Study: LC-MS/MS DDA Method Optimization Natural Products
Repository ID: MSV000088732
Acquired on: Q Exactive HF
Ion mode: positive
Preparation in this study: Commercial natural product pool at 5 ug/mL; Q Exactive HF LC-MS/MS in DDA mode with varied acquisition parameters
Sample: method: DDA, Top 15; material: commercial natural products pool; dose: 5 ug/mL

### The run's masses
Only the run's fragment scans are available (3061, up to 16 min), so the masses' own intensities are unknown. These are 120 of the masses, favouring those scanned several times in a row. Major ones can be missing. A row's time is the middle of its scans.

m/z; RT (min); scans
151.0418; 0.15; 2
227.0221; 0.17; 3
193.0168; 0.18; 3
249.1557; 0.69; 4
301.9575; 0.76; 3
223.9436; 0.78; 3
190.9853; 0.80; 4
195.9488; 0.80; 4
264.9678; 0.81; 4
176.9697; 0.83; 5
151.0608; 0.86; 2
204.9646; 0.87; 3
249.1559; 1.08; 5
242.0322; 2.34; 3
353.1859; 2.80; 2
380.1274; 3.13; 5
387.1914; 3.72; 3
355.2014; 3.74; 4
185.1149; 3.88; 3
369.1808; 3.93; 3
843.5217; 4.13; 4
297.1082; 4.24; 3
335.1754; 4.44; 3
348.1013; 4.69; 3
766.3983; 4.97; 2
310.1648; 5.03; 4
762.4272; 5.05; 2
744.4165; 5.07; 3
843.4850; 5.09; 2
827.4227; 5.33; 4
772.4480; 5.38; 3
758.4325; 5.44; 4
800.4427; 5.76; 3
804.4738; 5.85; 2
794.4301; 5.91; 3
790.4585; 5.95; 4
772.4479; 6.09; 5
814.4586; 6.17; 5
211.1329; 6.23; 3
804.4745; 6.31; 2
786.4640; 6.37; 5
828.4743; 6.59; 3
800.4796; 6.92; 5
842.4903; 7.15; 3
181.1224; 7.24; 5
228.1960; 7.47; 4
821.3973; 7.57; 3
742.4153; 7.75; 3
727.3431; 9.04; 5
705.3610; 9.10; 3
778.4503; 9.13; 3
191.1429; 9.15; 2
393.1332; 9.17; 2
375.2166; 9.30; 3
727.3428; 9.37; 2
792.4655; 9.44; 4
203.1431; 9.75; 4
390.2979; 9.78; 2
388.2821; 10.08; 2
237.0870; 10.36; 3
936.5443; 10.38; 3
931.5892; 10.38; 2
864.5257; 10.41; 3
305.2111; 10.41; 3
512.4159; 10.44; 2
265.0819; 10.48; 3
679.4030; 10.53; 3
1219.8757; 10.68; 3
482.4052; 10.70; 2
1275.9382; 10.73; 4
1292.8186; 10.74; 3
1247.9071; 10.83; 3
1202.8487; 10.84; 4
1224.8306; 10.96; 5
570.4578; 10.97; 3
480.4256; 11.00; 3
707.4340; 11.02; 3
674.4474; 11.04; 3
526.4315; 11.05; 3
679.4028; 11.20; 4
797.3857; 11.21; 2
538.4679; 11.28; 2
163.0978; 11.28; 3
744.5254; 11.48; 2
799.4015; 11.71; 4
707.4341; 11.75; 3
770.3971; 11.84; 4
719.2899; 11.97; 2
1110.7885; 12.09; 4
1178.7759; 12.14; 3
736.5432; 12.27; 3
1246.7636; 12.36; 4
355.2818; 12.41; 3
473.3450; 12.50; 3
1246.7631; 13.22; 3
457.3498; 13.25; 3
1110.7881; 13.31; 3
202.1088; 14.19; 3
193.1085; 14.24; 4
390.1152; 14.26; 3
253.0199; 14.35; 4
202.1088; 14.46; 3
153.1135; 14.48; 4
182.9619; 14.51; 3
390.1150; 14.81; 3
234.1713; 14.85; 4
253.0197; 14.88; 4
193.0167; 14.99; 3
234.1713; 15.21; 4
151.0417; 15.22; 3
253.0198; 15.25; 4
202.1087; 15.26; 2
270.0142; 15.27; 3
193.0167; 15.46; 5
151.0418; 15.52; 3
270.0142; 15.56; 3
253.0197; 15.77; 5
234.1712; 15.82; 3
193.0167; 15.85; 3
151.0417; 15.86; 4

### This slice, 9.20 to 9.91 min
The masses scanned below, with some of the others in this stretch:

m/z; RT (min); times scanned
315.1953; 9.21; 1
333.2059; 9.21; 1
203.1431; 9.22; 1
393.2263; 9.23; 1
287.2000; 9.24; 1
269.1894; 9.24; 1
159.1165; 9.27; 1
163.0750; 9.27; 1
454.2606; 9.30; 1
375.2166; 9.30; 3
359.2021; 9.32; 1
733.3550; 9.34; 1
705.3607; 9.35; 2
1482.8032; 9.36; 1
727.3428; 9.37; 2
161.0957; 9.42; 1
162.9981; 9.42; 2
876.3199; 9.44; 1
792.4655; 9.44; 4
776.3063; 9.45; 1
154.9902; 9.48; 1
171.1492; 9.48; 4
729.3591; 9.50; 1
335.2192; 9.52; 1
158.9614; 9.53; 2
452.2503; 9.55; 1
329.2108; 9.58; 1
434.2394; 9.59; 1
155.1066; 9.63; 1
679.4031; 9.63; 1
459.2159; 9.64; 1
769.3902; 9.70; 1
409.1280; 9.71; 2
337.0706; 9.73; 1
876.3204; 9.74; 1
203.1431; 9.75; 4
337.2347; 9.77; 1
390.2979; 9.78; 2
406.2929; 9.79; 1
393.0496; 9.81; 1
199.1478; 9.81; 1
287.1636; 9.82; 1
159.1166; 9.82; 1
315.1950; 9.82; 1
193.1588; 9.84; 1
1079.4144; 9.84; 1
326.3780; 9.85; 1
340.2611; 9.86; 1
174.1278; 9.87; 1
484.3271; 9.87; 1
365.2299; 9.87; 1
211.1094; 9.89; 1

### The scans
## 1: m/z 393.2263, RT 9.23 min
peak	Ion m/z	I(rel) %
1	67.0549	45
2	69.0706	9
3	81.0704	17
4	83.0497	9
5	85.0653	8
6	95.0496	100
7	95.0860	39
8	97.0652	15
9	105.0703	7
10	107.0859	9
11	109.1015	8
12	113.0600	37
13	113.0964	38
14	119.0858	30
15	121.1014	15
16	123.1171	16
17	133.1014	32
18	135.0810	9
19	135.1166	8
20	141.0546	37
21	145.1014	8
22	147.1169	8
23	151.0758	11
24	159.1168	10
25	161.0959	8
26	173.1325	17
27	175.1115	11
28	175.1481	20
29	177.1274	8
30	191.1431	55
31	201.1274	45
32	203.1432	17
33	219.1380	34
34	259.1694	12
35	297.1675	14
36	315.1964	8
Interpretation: [M+H-H2O]+ of Forskolin (C22H34O7); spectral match. C=CC1(C)CC(=O)C2(O)C(C)(O1)C(OC(C)=O)C(O)C1C(C)(C)CCC(O)C12C. Class: Lipids and lipid-like molecules / Prenol lipids.
Peak formulas, by exact mass:
  67.0549 C5H7+
  69.0706 C5H9+
  81.0704 C6H9+
  83.0497 C5H7O+
  85.0653 C5H9O+
  95.0496 C6H7O+
  95.0860 C7H11+
  97.0652 C6H9O+
  105.0703 C8H9+
  107.0859 C8H11+
  109.1015 C8H13+
  113.0600 C6H9O2+
  113.0964 C7H13O+
  119.0858 C9H11+
  121.1014 C9H13+
  123.1171 C9H15+
  133.1014 C10H13+
  135.0810 C9H11O+
  141.0546 C7H9O3+
  145.1014 C11H13+
  147.1169 C11H15+
  151.0758 C9H11O2+
  159.1168 C12H15+
  161.0959 C11H13O+
  173.1325 C13H17+
  175.1115 C12H15O+
  175.1481 C13H19+
  177.1274 C12H17O+
  191.1431 C13H19O+
  201.1274 C14H17O+
  203.1432 C14H19O+
  219.1380 C14H19O2+
  259.1694 C17H23O2+
  315.1964 C20H27O3+ (loss of C2H6O3)

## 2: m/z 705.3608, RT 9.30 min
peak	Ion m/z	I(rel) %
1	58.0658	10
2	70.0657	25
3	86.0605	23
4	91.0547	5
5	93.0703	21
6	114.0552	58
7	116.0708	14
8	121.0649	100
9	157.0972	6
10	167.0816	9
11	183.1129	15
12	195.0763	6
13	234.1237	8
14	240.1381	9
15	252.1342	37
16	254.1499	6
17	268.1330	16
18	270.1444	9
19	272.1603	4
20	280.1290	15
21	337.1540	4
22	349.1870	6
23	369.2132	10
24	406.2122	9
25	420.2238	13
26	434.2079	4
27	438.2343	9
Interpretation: [M+H]+ of C37H48N6O8; a weak lead is Antibiotic A-54556B, CC=CC=CC=CC(=O)NC(Cc1ccccc1)C(=O)NC1COC(=O)C2CCCN2C(=O)C(C)NC(=O)C(C)N(C)C(=O)C2CCCN2C1=O or something close to it. Estimated probability 0.70. Class: Peptidomimetics.
Peak formulas, by exact mass:
  58.0658 C3H8N+
  70.0657 C4H8N+
  86.0605 C4H8NO+
  91.0547 C7H7+
  93.0703 C7H9+
  114.0552 C5H8NO2+
  116.0708 C5H10NO2+
  121.0649 C8H9O+
  157.0972 C7H13N2O2+
  167.0816 C8H11N2O2+
  183.1129 C9H15N2O2+
  195.0763 C9H11N2O3+
  234.1237 C12H16N3O2+
  240.1381 C16H18NO+
  252.1342 C12H18N3O3+
  254.1499 C12H20N3O3+
  268.1330 C17H18NO2+
  270.1444 C12H20N3O4+
  272.1603 C12H22N3O4+
  280.1290 C13H18N3O4+
  369.2132 C17H29N4O5+
  406.2122 C24H28N3O3+
  420.2238 C20H30N5O5+
  434.2079 C25H28N3O4+
  438.2343 C20H32N5O6+

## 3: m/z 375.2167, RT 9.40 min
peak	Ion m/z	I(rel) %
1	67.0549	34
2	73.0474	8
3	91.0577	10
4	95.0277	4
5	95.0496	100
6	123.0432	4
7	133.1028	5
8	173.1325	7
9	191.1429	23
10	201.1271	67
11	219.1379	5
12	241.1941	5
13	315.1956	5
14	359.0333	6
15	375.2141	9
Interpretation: Elutes with scan 1, and together they fit one molecule, C22H34O7, as [M+H-H2O]+ there and [M+H-2H2O]+ here. [M+H-2H2O]+ of C22H34O7; a weak lead is Forskolin, C=CC1(C)CC(=O)C2(O)C(C)(O1)C(OC(C)=O)C(O)C1C(C)(C)CCC(O)C12C or something close to it. Estimated probability 0.68. Class: Prenol lipids.
Ranked candidates:
  0.30 Forskolin, C=CC1(C)CC(=O)C2(O)C(C)(O1)C(OC(C)=O)C(O)C1C(C)(C)CCC(O)C12C as [M+H-2H2O]+
  0.12 Isoforskolin, C=CC1(C)CC(=O)C2(O)C(C)(O1)C(O)C(OC(C)=O)C1C(C)(C)CCC(O)C12C as [M+H-2H2O]+
  0.09 C=CC1(C)CC(=O)C2(O)C(C)(O1)C(OC(C)=O)C=C1C(C)(C)CCC(O)C12C as [M+H-H2O]+
  0.49 not listed
Peak formulas, by exact mass:
  67.0549 C5H7+
  95.0496 C6H7O+
  173.1325 C13H17+
  191.1429 C13H19O+
  201.1271 C14H17O+
  219.1379 C14H19O2+
  315.1956 C20H27O3+ (loss of C2H4O2)
  375.2141 C22H31O5+ (precursor)

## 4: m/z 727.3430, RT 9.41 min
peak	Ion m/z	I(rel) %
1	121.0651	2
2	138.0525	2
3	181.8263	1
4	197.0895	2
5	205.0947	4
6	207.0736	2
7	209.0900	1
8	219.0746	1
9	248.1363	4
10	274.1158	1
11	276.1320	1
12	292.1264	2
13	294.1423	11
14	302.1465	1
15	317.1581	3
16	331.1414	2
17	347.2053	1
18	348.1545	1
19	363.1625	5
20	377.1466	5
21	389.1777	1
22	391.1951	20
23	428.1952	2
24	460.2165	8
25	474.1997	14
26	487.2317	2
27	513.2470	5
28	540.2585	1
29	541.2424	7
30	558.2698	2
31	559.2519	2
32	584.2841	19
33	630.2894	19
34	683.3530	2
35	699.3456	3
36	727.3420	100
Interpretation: Appears at about the same time as scan 2, and together they fit one molecule, C37H48N6O8, as [M+H]+ there and [M+Na]+ here. [M+Na]+ of C37H48N6O8; a weak lead is Antibiotic A-54556B, CC=CC=CC=CC(=O)NC(Cc1ccccc1)C(=O)NC1COC(=O)C2CCCN2C(=O)C(C)NC(=O)C(C)N(C)C(=O)C2CCCN2C1=O or something close to it. Estimated probability 0.62. Class: Peptidomimetics.
Peak formulas, by exact mass:
  121.0651 C8H9O+
  138.0525 C5H9NNaO2+
  197.0895 C7H14N2NaO3+
  205.0947 C9H14N2NaO2+
  209.0900 C8H14N2NaO3+
  219.0746 C9H12N2NaO3+
  276.1320 C12H19N3NaO3+
  294.1423 C12H21N3NaO4+
  302.1465 C11H20N5O5+
  363.1625 C12H23N6O7+
  428.1952 C24H27N3NaO3+
  460.2165 C20H31N5NaO6+
  558.2698 C29H37N5NaO5+
  584.2841 C31H39N5NaO5+
  630.2894 C32H41N5NaO7+ (loss of C5H7NO)
  683.3530 C36H48N6NaO6+ (loss of CO2)
  727.3420 C37H48N6NaO8+ (precursor)

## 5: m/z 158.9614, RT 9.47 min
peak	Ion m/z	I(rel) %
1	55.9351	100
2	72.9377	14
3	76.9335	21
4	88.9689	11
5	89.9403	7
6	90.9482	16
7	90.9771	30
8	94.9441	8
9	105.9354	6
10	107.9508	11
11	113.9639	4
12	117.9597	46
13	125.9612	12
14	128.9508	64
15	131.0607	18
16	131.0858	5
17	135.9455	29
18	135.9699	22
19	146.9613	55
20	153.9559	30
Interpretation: Likely salt cluster ion. Estimated probability 0.80.

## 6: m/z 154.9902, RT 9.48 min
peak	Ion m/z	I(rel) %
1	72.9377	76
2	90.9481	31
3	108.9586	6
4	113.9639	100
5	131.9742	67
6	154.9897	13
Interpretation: Likely inorganic or metal-containing ion. Estimated probability 0.80.

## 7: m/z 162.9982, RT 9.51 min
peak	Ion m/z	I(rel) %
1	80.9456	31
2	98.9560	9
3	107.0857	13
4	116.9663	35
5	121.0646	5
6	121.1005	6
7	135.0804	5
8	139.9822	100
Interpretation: Likely inorganic or metal-containing ion. A better scan would help confirm this. Estimated probability 0.78.

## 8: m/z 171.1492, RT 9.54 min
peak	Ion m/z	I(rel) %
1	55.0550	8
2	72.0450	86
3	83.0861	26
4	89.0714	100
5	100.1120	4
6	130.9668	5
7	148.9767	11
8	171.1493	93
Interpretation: Likely formula C9H18N2O ([M+H]+, ion C9H19N2O+). Estimated probability 0.89.
Ranked candidates for C9H18N2O [M+H]+:
  0.15 3-Cyclohexyl-1,1-dimethylurea, CN(C)C(=O)NC1CCCCC1
  0.85 not listed
Peak formulas, by exact mass:
  55.0550 C4H7+
  72.0450 C3H6NO+ (loss of C6H13N)
  83.0861 C6H11+ (loss of C3H8N2O)
  89.0714 C3H9N2O+ (loss of C6H10)
  100.1120 C6H14N+ (loss of C3H5NO)
  171.1493 C9H19N2O+ (precursor)

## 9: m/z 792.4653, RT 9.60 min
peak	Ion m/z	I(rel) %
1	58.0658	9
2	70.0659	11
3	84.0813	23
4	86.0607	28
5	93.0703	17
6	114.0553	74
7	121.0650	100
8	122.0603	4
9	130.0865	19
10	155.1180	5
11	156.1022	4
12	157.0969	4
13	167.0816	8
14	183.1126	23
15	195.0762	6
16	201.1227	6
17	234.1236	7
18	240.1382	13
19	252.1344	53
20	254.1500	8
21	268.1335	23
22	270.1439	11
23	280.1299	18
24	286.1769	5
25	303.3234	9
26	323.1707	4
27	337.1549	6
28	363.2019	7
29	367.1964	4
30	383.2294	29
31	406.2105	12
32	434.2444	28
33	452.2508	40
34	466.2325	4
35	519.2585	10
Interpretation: Fragments with one fitting formula: 167.0816 C8H11N2O2+, 130.0865 C6H12NO2+, 121.0650 C8H9O+, 114.0553 C5H8NO2+, 93.0703 C7H9+, 84.0813 C5H10N+. Formula: undetermined. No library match.

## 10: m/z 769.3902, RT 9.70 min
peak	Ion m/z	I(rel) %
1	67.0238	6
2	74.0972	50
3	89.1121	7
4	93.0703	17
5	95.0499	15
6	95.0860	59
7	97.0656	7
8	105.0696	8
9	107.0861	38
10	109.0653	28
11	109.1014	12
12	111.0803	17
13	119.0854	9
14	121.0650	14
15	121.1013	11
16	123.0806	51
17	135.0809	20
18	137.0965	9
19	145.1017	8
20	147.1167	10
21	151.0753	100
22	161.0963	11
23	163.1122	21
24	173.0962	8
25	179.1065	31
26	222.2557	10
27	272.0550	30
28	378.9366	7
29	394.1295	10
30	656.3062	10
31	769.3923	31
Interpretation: Likely formula C41H56N2O12 ([M+H]+, ion C41H57N2O12+). Estimated probability 0.85.
Ranked candidates for C41H56N2O12 [M+H]+:
  0.29 CCN(CC)C(=O)COc1cc2c(O)c3c(O)c(C)c4c(c13)C(=O)C(C)(OC=CC(OC)C(C)C(O)C(C)C(O)C(C)C(O)C(C)C=CC=C(C)C(=O)N2)O4
  0.07 CCCNCc1c2c(O)c3c(O)c(C)c4c(c3c1O)C(=O)C(C)(OC=CC(OC)C(C)C(OC(C)=O)C(C)C(O)C(C)C(O)C(C)C=CC=C(C)C(=O)N2)O4
  0.64 not listed
Peak formulas, by exact mass:
  74.0972 C4H12N+
  93.0703 C7H9+
  95.0499 C6H7O+
  95.0860 C7H11+
  97.0656 C6H9O+
  105.0696 C8H9+
  107.0861 C8H11+
  109.0653 C7H9O+
  109.1014 C8H13+
  111.0803 C7H11O+
  119.0854 C9H11+
  121.0650 C8H9O+
  121.1013 C9H13+
  123.0806 C8H11O+
  135.0809 C9H11O+
  137.0965 C9H13O+
  145.1017 C11H13+
  147.1167 C11H15+
  151.0753 C9H11O2+
  161.0963 C11H13O+
  163.1122 C11H15O+
  173.0962 C12H13O+
  179.1065 C11H15O2+
  272.0550 C14H10NO5+
  394.1295 C22H20NO6+
  656.3062 C35H46NO11+
  769.3923 C41H57N2O12+ (precursor)

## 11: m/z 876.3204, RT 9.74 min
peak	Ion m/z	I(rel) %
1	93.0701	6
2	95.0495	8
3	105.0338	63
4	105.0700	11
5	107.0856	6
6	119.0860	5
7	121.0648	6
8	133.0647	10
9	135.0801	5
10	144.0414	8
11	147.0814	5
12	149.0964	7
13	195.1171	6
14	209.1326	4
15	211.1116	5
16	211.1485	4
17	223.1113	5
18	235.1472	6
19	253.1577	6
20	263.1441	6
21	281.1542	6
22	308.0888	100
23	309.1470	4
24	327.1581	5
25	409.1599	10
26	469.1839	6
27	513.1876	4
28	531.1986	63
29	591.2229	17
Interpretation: [M+Na]+ of C47H51NO14; best candidate, uncertain: Paclitaxel, CC(=O)OC1C(=O)C2(C)C(O)CC3OCC3(OC(C)=O)C2C(OC(=O)c2ccccc2)C2(O)CC(OC(=O)C(O)C(NC(=O)c3ccccc3)c3ccccc3)C(C)=C1C2(C)C. Estimated probability 0.55. Class: Prenol lipids.
Ranked candidates for C47H51NO14 [M+Na]+:
  0.55 Paclitaxel, CC(=O)OC1C(=O)C2(C)C(O)CC3OCC3(OC(C)=O)C2C(OC(=O)c2ccccc2)C2(O)CC(OC(=O)C(O)C(NC(=O)c3ccccc3)c3ccccc3)C(C)=C1C2(C)C
  0.05 CC(=O)OC1C(=O)C2(C)C(O)CC3OCC3(OC(=O)c3ccccc3)C2C(OC(C)=O)C2(O)CC(OC(=O)C(O)C(NC(=O)c3ccccc3)c3ccccc3)C(C)=C1C2(C)C
  0.04 CC(=O)OC1C(=O)C2(C)C(O)CC(OC(C)=O)C3(CO3)C2C(OC(=O)c2ccccc2)C2(O)CC(OC(=O)C(O)C(NC(=O)c3ccccc3)c3ccccc3)C(C)=C1C2(C)C
  0.36 not listed
Peak formulas, by exact mass:
  93.0701 C7H9+
  95.0495 C6H7O+
  105.0338 C7H5O+
  105.0700 C8H9+
  107.0856 C8H11+
  119.0860 C9H11+
  121.0648 C8H9O+
  133.0647 C9H9O+
  135.0801 C9H11O+
  144.0414 C7H7NNaO+
  147.0814 C10H11O+
  149.0964 C10H13O+
  195.1171 C15H15+
  209.1326 C16H17+
  211.1116 C15H15O+
  211.1485 C16H19+
  223.1113 C16H15O+
  263.1441 C19H19O+
  281.1542 C19H21O2+
  308.0888 C16H15NNaO4+
  309.1470 C18H22NaO3+
  327.1581 C18H24NaO4+
  409.1599 C31H21O+
  469.1839 C24H30NaO8+
  513.1876 C29H30NaO7+
  531.1986 C29H32NaO8+
  591.2229 C33H35O10+

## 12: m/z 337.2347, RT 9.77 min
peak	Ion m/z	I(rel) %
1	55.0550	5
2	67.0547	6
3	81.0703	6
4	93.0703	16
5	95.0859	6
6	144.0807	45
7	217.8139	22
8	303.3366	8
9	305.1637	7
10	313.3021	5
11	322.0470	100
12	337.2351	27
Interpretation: Ion formula probably C18H34NaO4+. The call may need more than this one scan. Much of the strong signal is not assigned to this ion.

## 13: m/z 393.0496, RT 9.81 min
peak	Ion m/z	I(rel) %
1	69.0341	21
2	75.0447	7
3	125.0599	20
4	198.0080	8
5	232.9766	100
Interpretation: Likely formula C16H18Cl2O7 ([M+H]+, ion C16H19Cl2O7+). Estimated probability 0.87.
Ranked candidates for C16H20Cl2O8 [M+H-H2O]+:
  0.09 CCc1c(Cl)c(O)c(Cl)c(O)c1C(=O)OC1C(C)OC(O)C(OC)C1O
  0.05 CCc1c(Cl)c(O)c(Cl)c(O)c1C(=O)OC1C(O)C(C)OC(O)C1OC
  0.86 not listed
Peak formulas, by exact mass:
  69.0341 C4H5O+
  75.0447 C3H7O2+
  125.0599 C7H9O2+
  232.9766 C9H7Cl2O3+

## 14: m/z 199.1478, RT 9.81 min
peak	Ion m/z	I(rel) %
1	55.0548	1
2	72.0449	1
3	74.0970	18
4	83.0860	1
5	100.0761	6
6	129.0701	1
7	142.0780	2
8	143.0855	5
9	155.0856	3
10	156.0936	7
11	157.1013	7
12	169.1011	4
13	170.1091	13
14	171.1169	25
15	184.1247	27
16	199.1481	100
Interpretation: Ion formula C15H19+; adduct and structure open. A better scan would help confirm this. Estimated probability 0.93.
Peak formulas, by exact mass:
  55.0548 C4H7+
  83.0860 C6H11+
  129.0701 C10H9+ (loss of C5H10)
  143.0855 C11H11+ (loss of C4H8)
  155.0856 C12H11+ (loss of C3H8)
  156.0936 C12H12+•
  157.1013 C12H13+ (loss of C3H6)
  169.1011 C13H13+ (loss of C2H6)
  170.1091 C13H14+•
  171.1169 C13H15+ (loss of C2H4)
  184.1247 C14H16+•
  199.1481 C15H19+ (precursor)

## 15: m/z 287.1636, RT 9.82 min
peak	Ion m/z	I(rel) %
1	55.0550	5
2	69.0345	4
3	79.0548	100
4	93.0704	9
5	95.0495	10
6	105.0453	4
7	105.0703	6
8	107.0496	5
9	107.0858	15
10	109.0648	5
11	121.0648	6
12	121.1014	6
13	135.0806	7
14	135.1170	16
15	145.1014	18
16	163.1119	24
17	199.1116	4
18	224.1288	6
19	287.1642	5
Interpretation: Formula candidates: C18H23O3+, score 0.67. Under C18H23O3+: fragment formulas: 199.1116 C14H15O+, 163.1119 C11H15O+, 145.1014 C11H13+, 135.1170 C10H15+, 135.0806 C9H11O+, 121.1014 C9H13+, 121.0648 C8H9O+, 109.0648 C7H9O+, 107.0858 C8H11+, 107.0496 C7H7O+, 105.0703 C8H9+, 95.0495 C6H7O+, 93.0704 C7H9+, 79.0548 C6H7+, 69.0345 C4H5O+, 55.0550 C4H7+. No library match.

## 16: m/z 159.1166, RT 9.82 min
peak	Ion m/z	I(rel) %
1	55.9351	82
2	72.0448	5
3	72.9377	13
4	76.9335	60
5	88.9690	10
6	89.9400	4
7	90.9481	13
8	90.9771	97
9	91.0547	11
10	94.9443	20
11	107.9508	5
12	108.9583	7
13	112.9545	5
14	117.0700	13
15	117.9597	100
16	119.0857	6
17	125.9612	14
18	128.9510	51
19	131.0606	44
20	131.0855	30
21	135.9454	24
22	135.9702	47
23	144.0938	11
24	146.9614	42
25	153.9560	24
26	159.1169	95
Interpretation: Ion formula C12H15+; adduct and structure open. May be an in-source fragment. Much of the strong signal is not assigned to this ion.

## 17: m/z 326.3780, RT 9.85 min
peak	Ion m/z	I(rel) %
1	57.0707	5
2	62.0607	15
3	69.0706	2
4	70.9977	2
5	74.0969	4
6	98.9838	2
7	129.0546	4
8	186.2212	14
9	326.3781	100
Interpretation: Ion formula C22H48N+; adduct and structure open. Estimated probability 0.96. Class: Organonitrogen compounds.
Peak formulas, by exact mass:
  57.0707 C4H9+
  69.0706 C5H9+
  74.0969 C4H12N+
  186.2212 C12H28N+
  326.3781 C22H48N+ (precursor)

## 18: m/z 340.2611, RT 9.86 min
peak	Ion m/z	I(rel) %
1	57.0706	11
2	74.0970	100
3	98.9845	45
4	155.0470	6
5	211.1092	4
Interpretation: Fragments with one fitting formula: 74.0970 C4H12N+. Formula candidates: C21H35NNaO+, score 0.08. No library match.

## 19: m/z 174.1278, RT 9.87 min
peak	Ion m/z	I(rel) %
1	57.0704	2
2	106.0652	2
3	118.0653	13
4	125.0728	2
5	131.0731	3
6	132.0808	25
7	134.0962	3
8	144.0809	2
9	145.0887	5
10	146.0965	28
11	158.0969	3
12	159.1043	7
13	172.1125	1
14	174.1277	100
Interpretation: [M+H]+ of C12H15N; probably 2,2,4-Trimethyl-1,2-dihydroquinoline, CC1=CC(C)(C)Nc2ccccc21 or a near isomer. Estimated probability 0.71. Class: Quinolines and derivatives.
Ranked candidates for C12H15N [M+H]+:
  0.46 2,2,4-Trimethyl-1,2-dihydroquinoline, CC1=CC(C)(C)Nc2ccccc21
  0.54 not listed
Peak formulas, by exact mass:
  57.0704 C4H9+
  106.0652 C7H8N+ (loss of C5H8)
  118.0653 C8H8N+ (loss of C4H8)
  131.0731 C9H9N+•
  132.0808 C9H10N+ (loss of C3H6)
  134.0962 C9H12N+ (loss of C3H4)
  144.0809 C10H10N+ (loss of C2H6)
  145.0887 C10H11N+•
  146.0965 C10H12N+ (loss of C2H4)
  158.0969 C11H12N+ (loss of CH4)
  159.1043 C11H13N+•
  174.1277 C12H16N+ (precursor)

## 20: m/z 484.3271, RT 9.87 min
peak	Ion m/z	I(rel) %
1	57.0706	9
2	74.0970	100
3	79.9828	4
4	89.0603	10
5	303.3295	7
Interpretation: Formula candidates: C26H46NO7+, score 0.53. Under C26H46NO7+: fragment formulas: 74.0970 C4H12N+, 57.0706 C4H9+. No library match.

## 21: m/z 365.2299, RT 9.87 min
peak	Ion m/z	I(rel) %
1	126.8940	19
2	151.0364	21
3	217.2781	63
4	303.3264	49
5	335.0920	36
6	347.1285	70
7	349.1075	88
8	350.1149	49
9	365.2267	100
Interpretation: Ion formula probably C19H34NaO5+. This ion alone may not settle the call.

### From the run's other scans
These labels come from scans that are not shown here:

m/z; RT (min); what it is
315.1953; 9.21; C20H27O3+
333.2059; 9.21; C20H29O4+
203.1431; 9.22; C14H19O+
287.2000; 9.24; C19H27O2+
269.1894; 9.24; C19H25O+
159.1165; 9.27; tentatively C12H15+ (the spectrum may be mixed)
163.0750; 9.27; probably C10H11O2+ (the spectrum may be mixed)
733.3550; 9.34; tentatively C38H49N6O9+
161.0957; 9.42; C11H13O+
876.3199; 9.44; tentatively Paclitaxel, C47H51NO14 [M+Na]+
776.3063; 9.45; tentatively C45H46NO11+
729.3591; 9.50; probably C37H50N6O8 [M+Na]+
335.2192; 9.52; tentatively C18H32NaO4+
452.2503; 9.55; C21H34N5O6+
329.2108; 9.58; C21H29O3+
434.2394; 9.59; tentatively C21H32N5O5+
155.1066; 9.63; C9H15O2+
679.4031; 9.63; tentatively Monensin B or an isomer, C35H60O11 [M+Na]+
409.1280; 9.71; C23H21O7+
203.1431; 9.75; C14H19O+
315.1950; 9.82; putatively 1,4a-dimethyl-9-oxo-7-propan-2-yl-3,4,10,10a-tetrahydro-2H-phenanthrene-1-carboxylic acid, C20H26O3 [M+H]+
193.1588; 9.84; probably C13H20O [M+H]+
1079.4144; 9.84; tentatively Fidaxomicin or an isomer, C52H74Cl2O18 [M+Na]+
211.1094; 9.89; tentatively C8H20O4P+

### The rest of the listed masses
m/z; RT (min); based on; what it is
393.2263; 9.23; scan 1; putatively Forskolin, C22H34O7 [M+H-H2O]+
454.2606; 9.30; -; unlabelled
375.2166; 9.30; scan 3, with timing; probably [M+H-2H2O]+ of the molecule that gives 393.2263 (putatively Forskolin)
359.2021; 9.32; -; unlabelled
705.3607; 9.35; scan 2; tentatively Antibiotic A-54556B or an isomer, C37H48N6O8 [M+H]+
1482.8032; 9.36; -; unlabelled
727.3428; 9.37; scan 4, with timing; probably [M+Na]+ of the molecule that gives 705.3607 (tentatively Antibiotic A-54556B or an isomer)
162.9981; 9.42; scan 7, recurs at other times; probably an inorganic or metal-containing ion (perhaps background, or a peak's tail)
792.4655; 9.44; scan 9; unlabelled
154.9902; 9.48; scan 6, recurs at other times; probably an inorganic or metal-containing ion (perhaps background, or a peak's tail)
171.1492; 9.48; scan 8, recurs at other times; probably C9H18N2O [M+H]+ (perhaps background, or a peak's tail)
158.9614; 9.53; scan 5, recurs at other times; probably a salt cluster ion (perhaps background, or a peak's tail)
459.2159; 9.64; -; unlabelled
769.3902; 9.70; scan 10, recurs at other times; probably C41H56N2O12 [M+H]+ (perhaps background, or a peak's tail)
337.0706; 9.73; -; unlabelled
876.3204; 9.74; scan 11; tentatively Paclitaxel, C47H51NO14 [M+Na]+
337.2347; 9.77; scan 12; tentatively C18H34NaO4+ (the spectrum may be mixed)
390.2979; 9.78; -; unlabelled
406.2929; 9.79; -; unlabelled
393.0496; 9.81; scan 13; probably C16H18Cl2O7 [M+H]+
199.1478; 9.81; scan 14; probably C15H19+
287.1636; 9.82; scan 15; unlabelled
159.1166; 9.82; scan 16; probably C12H15+ (the spectrum may be mixed)
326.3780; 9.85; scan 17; C22H48N+
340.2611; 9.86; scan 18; unlabelled
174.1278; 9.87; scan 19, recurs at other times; likely 2,2,4-Trimethyl-1,2-dihydroquinoline or an isomer, C12H15N [M+H]+, usually a lab contaminant (perhaps background, or a peak's tail)
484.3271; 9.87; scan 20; unlabelled
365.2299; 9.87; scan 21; tentatively C19H34NaO5+

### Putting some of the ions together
- At 9.23 min, 2 masses probably come from one molecule, putatively Forskolin (C22H34O7): 393.2263 [M+H-H2O]+ and 375.2166 [M+H-2H2O]+.
- At 9.35 min, 2 masses probably come from one molecule, tentatively Antibiotic A-54556B or an isomer (C37H48N6O8): 705.3607 [M+H]+ and 727.3428 [M+Na]+.